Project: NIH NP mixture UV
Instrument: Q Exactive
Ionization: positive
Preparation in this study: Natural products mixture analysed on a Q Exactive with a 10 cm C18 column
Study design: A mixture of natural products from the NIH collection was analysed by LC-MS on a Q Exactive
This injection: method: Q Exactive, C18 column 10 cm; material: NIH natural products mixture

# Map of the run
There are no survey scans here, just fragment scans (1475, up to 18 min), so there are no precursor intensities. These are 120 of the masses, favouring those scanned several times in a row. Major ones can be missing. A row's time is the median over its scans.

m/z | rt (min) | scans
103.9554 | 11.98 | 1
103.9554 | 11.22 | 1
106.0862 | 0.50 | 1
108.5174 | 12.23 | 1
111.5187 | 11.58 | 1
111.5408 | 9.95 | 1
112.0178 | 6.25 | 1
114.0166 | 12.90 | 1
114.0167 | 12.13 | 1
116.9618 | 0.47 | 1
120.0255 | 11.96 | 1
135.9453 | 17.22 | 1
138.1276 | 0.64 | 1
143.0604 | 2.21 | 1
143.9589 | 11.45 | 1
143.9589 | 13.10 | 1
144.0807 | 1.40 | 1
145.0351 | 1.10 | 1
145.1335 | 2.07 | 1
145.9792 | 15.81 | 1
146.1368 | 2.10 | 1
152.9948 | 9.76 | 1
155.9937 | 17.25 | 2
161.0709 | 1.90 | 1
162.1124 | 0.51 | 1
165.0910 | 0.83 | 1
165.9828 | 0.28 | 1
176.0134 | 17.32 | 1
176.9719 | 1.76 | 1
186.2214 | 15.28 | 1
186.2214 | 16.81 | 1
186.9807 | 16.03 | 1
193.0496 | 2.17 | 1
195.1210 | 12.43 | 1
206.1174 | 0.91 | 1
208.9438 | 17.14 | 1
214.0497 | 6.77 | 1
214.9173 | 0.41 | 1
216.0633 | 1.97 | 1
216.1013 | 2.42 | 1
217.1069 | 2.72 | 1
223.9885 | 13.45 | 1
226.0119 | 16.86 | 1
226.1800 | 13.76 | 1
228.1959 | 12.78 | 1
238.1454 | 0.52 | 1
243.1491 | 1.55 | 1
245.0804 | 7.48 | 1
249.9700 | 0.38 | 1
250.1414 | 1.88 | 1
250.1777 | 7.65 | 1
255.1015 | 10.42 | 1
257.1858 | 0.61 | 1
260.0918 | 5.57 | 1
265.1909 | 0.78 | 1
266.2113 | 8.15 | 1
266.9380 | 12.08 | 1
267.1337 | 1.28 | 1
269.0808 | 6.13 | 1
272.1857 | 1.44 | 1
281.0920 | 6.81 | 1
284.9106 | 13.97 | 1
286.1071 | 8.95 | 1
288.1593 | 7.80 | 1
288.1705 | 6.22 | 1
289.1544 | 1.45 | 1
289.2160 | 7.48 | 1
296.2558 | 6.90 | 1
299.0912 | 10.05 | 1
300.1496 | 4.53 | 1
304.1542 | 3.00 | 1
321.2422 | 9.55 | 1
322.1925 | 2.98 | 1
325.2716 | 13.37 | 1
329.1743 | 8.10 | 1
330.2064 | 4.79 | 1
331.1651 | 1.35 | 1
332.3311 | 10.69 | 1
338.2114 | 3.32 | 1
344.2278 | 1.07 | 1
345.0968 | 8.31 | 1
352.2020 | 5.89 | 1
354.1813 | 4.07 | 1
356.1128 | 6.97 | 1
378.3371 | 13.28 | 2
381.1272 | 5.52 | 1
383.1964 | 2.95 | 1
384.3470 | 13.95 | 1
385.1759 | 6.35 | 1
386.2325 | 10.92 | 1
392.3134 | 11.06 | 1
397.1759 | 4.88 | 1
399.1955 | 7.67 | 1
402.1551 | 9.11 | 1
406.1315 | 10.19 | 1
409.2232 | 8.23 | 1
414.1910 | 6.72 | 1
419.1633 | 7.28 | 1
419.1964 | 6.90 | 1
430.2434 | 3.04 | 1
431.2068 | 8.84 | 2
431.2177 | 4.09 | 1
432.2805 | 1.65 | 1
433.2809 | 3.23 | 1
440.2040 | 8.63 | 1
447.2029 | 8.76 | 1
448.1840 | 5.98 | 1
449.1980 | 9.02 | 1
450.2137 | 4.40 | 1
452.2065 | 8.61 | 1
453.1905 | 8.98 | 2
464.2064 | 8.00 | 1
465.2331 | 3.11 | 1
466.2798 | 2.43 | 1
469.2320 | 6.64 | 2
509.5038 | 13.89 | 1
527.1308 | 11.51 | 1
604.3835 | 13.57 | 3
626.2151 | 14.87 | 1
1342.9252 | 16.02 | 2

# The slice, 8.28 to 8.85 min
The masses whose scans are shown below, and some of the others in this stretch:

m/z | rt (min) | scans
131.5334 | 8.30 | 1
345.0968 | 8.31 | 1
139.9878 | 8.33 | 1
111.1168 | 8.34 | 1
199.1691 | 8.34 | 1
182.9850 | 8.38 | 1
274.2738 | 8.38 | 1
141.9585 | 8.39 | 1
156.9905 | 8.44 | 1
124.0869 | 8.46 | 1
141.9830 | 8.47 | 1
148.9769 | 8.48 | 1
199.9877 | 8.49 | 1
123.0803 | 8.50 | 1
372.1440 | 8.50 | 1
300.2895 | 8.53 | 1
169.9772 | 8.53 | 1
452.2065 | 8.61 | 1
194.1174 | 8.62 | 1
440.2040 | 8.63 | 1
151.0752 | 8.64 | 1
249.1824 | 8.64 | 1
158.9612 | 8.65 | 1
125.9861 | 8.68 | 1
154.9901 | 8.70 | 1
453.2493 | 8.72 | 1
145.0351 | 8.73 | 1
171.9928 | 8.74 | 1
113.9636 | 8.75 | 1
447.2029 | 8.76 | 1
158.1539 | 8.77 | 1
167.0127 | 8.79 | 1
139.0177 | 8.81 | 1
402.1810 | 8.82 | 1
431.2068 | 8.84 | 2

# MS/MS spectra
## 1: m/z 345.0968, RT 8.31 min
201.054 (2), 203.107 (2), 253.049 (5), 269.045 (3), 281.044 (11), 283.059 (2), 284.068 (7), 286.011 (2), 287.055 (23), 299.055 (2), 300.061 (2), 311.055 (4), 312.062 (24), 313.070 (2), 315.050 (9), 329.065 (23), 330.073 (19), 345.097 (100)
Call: C18H16O7, seen as [M+H]+. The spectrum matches santin, COc1ccc(-c2oc3cc(O)c(OC)c(O)c3c(=O)c2OC)cc1 (MSI level 2).
Peaks: m/z 253.049 C15H9O4+ (C3H8O3 lost) | m/z 269.045 C15H9O5+ (C3H8O2 lost) | m/z 281.044 C16H9O5+ | m/z 283.059 C16H11O5+ (C2H6O2 lost) | m/z 284.068 C16H12O5+• | m/z 287.055 C15H11O6+ (C3H6O lost) | m/z 299.055 C16H11O6+ (C2H6O lost) | m/z 311.055 C17H11O6+ | m/z 312.062 C17H12O6+• | m/z 313.070 C17H13O6+ (CH4O lost) | m/z 315.050 C16H11O7+ (C2H6 lost) | m/z 329.065 C17H13O7+ (CH4 lost) | m/z 330.073 C17H14O7+• | m/z 345.097 C18H17O7+ (precursor)

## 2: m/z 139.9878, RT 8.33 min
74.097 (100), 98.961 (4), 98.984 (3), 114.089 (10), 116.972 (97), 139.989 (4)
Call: Likely inorganic or metal-containing ion. (p = 0.80)

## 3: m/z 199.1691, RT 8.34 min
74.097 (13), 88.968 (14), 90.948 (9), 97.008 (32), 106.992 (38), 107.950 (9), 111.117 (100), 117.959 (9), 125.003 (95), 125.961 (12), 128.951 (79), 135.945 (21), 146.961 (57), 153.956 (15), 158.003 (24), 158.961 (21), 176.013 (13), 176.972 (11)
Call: Ion formula probably C12H23O2+. The call may need more than this one scan. Much of the strong signal is not assigned to this ion.

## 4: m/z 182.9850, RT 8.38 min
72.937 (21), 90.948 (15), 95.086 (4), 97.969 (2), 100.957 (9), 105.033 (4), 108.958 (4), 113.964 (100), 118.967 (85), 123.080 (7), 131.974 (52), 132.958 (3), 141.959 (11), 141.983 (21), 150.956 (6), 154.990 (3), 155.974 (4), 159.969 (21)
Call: Likely inorganic or metal-containing ion. (p = 0.80)

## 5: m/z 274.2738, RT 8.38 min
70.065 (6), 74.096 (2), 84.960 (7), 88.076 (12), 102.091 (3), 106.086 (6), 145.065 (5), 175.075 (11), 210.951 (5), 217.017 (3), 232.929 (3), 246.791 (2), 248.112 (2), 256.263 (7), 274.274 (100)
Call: [M+H]+ of C16H35NO2; a weak lead is Lauryldiethanolamine, CCCCCCCCCCCCN(CCO)CCO or something close to it.

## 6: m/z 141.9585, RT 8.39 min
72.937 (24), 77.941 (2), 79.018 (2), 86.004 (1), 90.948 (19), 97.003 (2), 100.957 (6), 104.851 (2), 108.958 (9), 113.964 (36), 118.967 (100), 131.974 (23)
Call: Probably not a sample metabolite as such: chromium adduct ion, CrC2H4NO3+. (p = 0.67)

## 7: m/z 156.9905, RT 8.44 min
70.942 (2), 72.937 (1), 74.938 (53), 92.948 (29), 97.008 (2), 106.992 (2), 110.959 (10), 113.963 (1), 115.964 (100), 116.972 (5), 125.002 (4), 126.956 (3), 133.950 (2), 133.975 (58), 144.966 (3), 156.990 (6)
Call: Likely inorganic or metal-containing ion. (p = 0.80)

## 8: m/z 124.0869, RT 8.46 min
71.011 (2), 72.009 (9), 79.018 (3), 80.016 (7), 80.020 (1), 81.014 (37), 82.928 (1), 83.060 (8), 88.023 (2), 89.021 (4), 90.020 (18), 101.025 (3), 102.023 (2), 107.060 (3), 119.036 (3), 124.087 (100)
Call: Ion formula probably C6H10N3+.

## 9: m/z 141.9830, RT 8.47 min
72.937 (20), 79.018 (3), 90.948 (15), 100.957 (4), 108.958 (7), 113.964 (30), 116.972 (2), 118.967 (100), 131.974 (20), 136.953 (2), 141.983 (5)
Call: Likely inorganic or metal-containing ion. (p = 0.80)

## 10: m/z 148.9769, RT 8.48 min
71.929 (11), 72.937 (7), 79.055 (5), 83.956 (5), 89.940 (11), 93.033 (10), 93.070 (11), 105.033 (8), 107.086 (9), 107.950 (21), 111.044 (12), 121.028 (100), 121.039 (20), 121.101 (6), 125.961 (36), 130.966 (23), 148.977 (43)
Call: Probably not a sample metabolite as such: iron adduct ion, FeC2H7NO3+. (p = 0.97)

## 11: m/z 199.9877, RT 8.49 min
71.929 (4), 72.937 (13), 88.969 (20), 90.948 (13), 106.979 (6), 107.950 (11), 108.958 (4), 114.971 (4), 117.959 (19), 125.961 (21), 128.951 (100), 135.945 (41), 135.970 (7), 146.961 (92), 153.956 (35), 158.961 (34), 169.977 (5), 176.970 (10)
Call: Likely inorganic or metal-containing ion. (p = 0.80)

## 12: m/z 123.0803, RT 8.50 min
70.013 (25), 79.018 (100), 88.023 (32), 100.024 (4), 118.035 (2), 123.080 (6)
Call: Ion C8H11O+, likely [M+H]+ of C8H10O; structure open. (p = 0.90).
Peaks: m/z 79.018 C5H3O+ (C3H8 lost) | m/z 123.080 C8H11O+ (precursor)
Candidates for C8H10O [M+H]+, with the chance of each: 4-Methylbenzyl alcohol, Cc1ccc(CO)cc1: 0.26 | none of these: 0.74

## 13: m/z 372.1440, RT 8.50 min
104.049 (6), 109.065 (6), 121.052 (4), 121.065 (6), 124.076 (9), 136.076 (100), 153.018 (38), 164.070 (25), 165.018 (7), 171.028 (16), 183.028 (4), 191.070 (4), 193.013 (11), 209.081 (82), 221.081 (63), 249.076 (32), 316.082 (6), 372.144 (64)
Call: Level 3: C20H21NO6 | [M+H]+ | N(C(=O)COc1cc(O)c2c(c1)OC(C)(C)CC2=O)c1cccc(OC)c1 or isomer The spectrum does not separate it from COc1ccc(NC(=O)COc2cc(O)c3c(c2)OC(C)(C)CC3=O)cc1.
Peaks: m/z 104.049 C7H6N+ | m/z 109.065 C7H9O+ | m/z 124.076 C7H10NO+ | m/z 136.076 C8H10NO+ | m/z 153.018 C7H5O4+ | m/z 164.070 C9H10NO2+ | m/z 165.018 C8H5O4+ | m/z 171.028 C7H7O5+ | m/z 191.070 C11H11O3+ (C9H11NO3 lost) | m/z 193.013 C9H5O5+ (C11H17NO lost) | m/z 209.081 C11H13O4+ (C9H9NO2 lost) | m/z 221.081 C12H13O4+ (C8H9NO2 lost) | m/z 249.076 C13H13O5+ (C7H9NO lost) | m/z 316.082 C16H14NO6+ (C4H8 lost) | m/z 372.144 C20H22NO6+ (precursor)

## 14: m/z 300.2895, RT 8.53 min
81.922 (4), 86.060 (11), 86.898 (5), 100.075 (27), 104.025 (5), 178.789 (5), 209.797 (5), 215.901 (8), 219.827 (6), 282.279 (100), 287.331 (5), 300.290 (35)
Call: Tentatively the lipid SPB 18:1;O2 (C18H37NO2, [M+H]+). (p = 0.57).
Peaks: m/z 86.060 C4H8NO+ | m/z 100.075 C5H10NO+ | m/z 282.279 C18H36NO+ (H2O lost) | m/z 300.290 C18H38NO2+ (precursor)

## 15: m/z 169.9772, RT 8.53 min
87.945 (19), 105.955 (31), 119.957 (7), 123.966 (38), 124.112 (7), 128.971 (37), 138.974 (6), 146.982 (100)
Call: Likely inorganic or metal-containing ion. (p = 0.80)

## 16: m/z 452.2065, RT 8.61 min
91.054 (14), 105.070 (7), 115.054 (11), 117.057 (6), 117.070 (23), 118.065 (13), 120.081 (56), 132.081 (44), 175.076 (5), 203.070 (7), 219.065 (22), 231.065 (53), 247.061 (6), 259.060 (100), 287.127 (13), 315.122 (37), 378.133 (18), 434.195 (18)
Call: [M+H]+ of C26H29NO6; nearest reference Cc1c(C)c2c(OCC(=O)NCC(O)c3ccccc3)cc3c(c2oc1=O)CCC(C)(C)O3, or a close isomer.
Peaks: m/z 105.070 C8H9+ | m/z 115.054 C9H7+ | m/z 117.070 C9H9+ | m/z 118.065 C8H8N+ | m/z 120.081 C8H10N+ | m/z 132.081 C9H10N+ | m/z 175.076 C11H11O2+ | m/z 203.070 C12H11O3+ | m/z 219.065 C12H11O4+ | m/z 231.065 C13H11O4+ | m/z 247.061 C13H11O5+ | m/z 259.060 C14H11O5+ (C12H19NO lost) | m/z 287.127 C17H19O4+ (C9H11NO2 lost) | m/z 315.122 C18H19O5+ (C8H11NO lost) | m/z 378.133 C22H20NO5+ (C4H10O lost) | m/z 434.195 C26H28NO5+ (H2O lost)

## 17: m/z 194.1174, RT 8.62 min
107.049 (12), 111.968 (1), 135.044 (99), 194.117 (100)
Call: Composition C11H16NO2+; not identified further. (p = 0.99).
Peaks: m/z 107.049 C7H7O+ (C4H9NO lost) | m/z 135.044 C8H7O2+ (C3H9N lost) | m/z 194.117 C11H16NO2+ (precursor)

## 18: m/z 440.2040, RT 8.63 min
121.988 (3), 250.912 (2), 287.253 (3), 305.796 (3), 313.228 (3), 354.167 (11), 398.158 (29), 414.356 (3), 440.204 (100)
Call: Ion formula probably C23H31NNaO6+. (p = 0.72).
Peaks: m/z 354.167 C19H25NNaO4+ (C4H6O2 lost) | m/z 398.158 C20H25NNaO6+ (C3H6 lost) | m/z 440.204 C23H31NNaO6+ (precursor)
Candidates for C23H31NO6 [M+Na]+, with the chance of each: COc1cccc(C2C(C(=O)OC(C)C)=C(C)NC(C)=C2C(=O)OC(C)C)c1OC: 0.09 | COc1ccc(C2C(C(=O)OC(C)C)=C(C)NC(C)=C2C(=O)OC(C)C)cc1OC: 0.04 | CCOc1cc(C2C(C(=O)OC(C)C)=C(C)NC(C)=C2C(=O)OC(C)C)ccc1O: 0.03 | none of these: 0.84

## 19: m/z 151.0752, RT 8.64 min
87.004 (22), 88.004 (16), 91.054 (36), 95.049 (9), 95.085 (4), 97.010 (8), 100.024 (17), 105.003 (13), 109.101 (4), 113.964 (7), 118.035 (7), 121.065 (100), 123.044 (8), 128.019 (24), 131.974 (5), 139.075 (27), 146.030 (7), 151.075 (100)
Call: Ion formula probably C9H11O2+. The call may need more than this one scan. (p = 0.83).
Peaks: m/z 91.054 C7H7+ (C2H4O2 lost) | m/z 95.049 C6H7O+ (C3H4O lost) | m/z 121.065 C8H9O+ (CH2O lost) | m/z 123.044 C7H7O2+ (C2H4 lost)
Candidates for C9H12O3 [M+H-H2O]+, with the chance of each: 2,4-Dimethoxybenzyl alcohol, COc1ccc(CO)c(OC)c1: 0.15 | none of these: 0.85

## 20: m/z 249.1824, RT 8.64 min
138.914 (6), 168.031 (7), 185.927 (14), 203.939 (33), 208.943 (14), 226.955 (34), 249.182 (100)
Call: Likely inorganic or metal-containing ion. (p = 0.80)

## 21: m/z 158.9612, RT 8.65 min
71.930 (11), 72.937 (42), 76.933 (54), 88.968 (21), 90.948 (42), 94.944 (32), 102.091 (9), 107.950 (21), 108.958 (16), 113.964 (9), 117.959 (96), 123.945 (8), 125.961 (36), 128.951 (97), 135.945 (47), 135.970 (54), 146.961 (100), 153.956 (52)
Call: Likely inorganic or metal-containing ion. (p = 0.80)

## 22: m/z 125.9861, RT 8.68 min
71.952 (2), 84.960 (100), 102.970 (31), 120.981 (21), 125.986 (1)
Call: Probably not a sample metabolite as such: calcium adduct ion, CaC3H4NO2+. (p = 0.65)

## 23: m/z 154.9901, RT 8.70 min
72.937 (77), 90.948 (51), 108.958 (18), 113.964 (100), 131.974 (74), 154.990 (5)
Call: Likely inorganic or metal-containing ion. (p = 0.80)

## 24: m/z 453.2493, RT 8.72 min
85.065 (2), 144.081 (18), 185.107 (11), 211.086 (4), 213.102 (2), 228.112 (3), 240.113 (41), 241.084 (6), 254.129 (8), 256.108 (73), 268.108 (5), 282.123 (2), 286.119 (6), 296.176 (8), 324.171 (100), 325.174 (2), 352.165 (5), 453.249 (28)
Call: Level 2: C25H32N4O4 | [M+H]+ | C(NC(=O)C(CC(C)C)N1C(=O)N2CCc3c([nH]c4ccccc34)C2(C)C1=O)C1CCCO1 No standard was run, so an isomer is possible.
Peaks: m/z 144.081 C10H10N+ | m/z 185.107 C12H13N2+ | m/z 211.086 C13H11N2O+ | m/z 213.102 C13H13N2O+ | m/z 228.112 C13H14N3O+ | m/z 240.113 C14H14N3O+ | m/z 254.129 C15H16N3O+ (C10H17NO3 lost) | m/z 256.108 C14H14N3O2+ (C11H19NO2 lost) | m/z 268.108 C15H14N3O2+ (C10H19NO2 lost) | m/z 282.123 C16H16N3O2+ (C9H17NO2 lost) | m/z 286.119 C15H16N3O3+ (C10H17NO lost) | m/z 296.176 C18H22N3O+ (C7H11NO3 lost) | m/z 324.171 C19H22N3O2+ (C6H11NO2 lost) | m/z 453.249 C25H33N4O4+ (precursor)

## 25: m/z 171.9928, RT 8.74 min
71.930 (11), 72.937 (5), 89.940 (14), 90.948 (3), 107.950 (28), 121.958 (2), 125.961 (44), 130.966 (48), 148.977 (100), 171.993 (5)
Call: Likely inorganic or metal-containing ion. (p = 0.80)

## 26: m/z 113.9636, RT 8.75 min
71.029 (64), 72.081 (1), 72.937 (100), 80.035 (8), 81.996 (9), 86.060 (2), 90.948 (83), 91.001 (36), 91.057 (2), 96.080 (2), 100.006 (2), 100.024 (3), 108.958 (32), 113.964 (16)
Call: Probably not a sample metabolite as such: iron adduct ion, FeC2H4NO+. (p = 0.97)

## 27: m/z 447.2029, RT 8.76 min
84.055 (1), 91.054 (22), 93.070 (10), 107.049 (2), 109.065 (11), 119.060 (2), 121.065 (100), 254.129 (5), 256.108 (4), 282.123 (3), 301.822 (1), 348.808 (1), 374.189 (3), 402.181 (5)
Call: [M+H]+ of C25H26N4O4; a weak lead is COc1ccccc1CNC(=O)C(C)N1C(=O)N2CCc3c([nH]c4ccccc34)C2(C)C1=O or something close to it. (p = 0.63). Class: Carboxylic acids and derivatives.
Peaks: m/z 91.054 C7H7+ | m/z 93.070 C7H9+ | m/z 109.065 C7H9O+ | m/z 121.065 C8H9O+ | m/z 254.129 C15H16N3O+ (C10H11NO3 lost) | m/z 402.181 C24H24N3O3+ (CH3NO lost)

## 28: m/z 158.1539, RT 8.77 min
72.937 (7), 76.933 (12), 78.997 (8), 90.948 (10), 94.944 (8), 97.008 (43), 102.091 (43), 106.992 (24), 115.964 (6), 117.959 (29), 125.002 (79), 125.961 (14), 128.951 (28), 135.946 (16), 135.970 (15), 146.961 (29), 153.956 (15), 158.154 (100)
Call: Ion formula probably C9H20NO+. Much of the strong signal is not assigned to this ion.

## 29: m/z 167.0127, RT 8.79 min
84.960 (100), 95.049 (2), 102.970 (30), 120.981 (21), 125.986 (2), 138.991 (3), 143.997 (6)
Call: Likely inorganic or metal-containing ion. (p = 0.80)

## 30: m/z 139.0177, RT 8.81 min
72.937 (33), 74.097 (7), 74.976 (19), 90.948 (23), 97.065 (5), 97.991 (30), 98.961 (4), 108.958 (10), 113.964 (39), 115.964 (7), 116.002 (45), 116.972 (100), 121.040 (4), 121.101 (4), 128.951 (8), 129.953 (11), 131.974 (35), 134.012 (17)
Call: Likely inorganic or metal-containing ion. (p = 0.80)

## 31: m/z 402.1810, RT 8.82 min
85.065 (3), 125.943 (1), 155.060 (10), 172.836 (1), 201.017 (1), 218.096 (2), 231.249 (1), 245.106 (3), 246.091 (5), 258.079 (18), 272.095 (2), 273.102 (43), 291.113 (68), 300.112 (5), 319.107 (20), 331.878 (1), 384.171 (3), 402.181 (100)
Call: Ion C24H24N3O3+, likely [M+H]+ of C24H23N3O3; structure open. (p = 0.98).
Peaks: m/z 85.065 C5H9O+ | m/z 155.060 C10H7N2+ | m/z 246.091 C17H12NO+ (C7H12N2O2 lost) | m/z 258.079 C17H10N2O+• | m/z 273.102 C18H13N2O+ (C6H11NO2 lost) | m/z 291.113 C18H15N2O2+ (C6H9NO lost) | m/z 300.112 C19H14N3O+ (C5H10O2 lost) | m/z 319.107 C19H15N2O3+ (C5H9N lost) | m/z 384.171 C24H22N3O2+ (H2O lost) | m/z 402.181 C24H24N3O3+ (precursor)
Candidates for C24H23N3O3 [M+H]+, with the chance of each: COc1ccccc1-c1nc(C(=O)NCC2CCCO2)cc2c1[nH]c1ccccc12: 0.17 | COc1cccc(-c2nc(C(=O)NCC3CCCO3)cc3c2[nH]c2ccccc23)c1: 0.09 | none of these: 0.74

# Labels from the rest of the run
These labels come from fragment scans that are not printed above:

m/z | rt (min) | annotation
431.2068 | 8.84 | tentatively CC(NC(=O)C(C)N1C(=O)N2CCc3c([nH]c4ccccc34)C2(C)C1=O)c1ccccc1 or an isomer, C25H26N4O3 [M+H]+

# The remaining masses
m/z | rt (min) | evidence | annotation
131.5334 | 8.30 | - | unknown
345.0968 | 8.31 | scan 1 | putatively santin, C18H16O7 [M+H]+
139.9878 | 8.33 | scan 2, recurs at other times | probably an inorganic or metal-containing ion (perhaps background, or a peak's tail)
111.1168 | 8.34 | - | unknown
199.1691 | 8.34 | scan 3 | tentatively C12H23O2+ (the spectrum may be mixed)
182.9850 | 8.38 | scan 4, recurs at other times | probably an inorganic or metal-containing ion (perhaps background, or a peak's tail)
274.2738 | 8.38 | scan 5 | tentatively Lauryldiethanolamine or an isomer, C16H35NO2 [M+H]+, usually a lab contaminant
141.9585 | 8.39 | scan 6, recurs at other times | probably a chromium adduct ion (perhaps background, or a peak's tail)
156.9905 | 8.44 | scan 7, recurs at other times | probably an inorganic or metal-containing ion (perhaps background, or a peak's tail)
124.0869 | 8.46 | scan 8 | tentatively C6H10N3+
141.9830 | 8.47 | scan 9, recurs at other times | probably an inorganic or metal-containing ion (perhaps background, or a peak's tail)
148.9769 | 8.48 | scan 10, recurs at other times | probably an iron adduct ion (perhaps background, or a peak's tail)
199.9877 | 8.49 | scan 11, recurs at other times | probably an inorganic or metal-containing ion (perhaps background, or a peak's tail)
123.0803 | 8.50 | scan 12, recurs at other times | probably C8H10O [M+H]+ (perhaps background, or a peak's tail)
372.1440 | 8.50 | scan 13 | tentatively COc1cccc(NC(=O)COc2cc(O)c3c(c2)OC(C)(C)CC3=O)c1 or an isomer, C20H21NO6 [M+H]+
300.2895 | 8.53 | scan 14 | tentatively SPB 18:1;O2, C18H37NO2 [M+H]+
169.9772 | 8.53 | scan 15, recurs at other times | probably an inorganic or metal-containing ion (perhaps background, or a peak's tail)
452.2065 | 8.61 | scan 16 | tentatively Cc1c(C)c2c(OCC(=O)NCC(O)c3ccccc3)cc3c(c2oc1=O)CCC(C)(C)O3 or an isomer, C26H29NO6 [M+H]+
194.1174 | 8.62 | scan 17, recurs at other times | C11H16NO2+ (perhaps background, or a peak's tail)
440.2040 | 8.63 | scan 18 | tentatively C23H31NNaO6+
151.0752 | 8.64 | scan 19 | tentatively C9H11O2+
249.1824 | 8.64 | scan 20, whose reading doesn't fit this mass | unknown
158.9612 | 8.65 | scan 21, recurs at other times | probably an inorganic or metal-containing ion (perhaps background, or a peak's tail)
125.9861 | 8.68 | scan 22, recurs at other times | probably a calcium adduct ion (perhaps background, or a peak's tail)
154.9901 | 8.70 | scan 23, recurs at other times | probably an inorganic or metal-containing ion (perhaps background, or a peak's tail)
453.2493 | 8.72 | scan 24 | putatively CC(C)CC(C(=O)NCC1CCCO1)N1C(=O)N2CCc3c([nH]c4ccccc34)C2(C)C1=O or an isomer, C25H32N4O4 [M+H]+
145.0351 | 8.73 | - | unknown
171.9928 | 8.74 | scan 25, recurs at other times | probably an inorganic or metal-containing ion (perhaps background, or a peak's tail)
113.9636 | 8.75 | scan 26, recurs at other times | probably an iron adduct ion (perhaps background, or a peak's tail)
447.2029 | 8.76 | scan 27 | tentatively COc1ccccc1CNC(=O)C(C)N1C(=O)N2CCc3c([nH]c4ccccc34)C2(C)C1=O or an isomer, C25H26N4O4 [M+H]+
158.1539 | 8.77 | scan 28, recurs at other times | tentatively C9H20NO+ (the spectrum may be mixed) (perhaps background, or a peak's tail)
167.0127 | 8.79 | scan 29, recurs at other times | probably an inorganic or metal-containing ion (perhaps background, or a peak's tail)
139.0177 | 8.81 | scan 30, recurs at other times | probably an inorganic or metal-containing ion (perhaps background, or a peak's tail)
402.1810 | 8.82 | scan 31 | probably C24H23N3O3 [M+H]+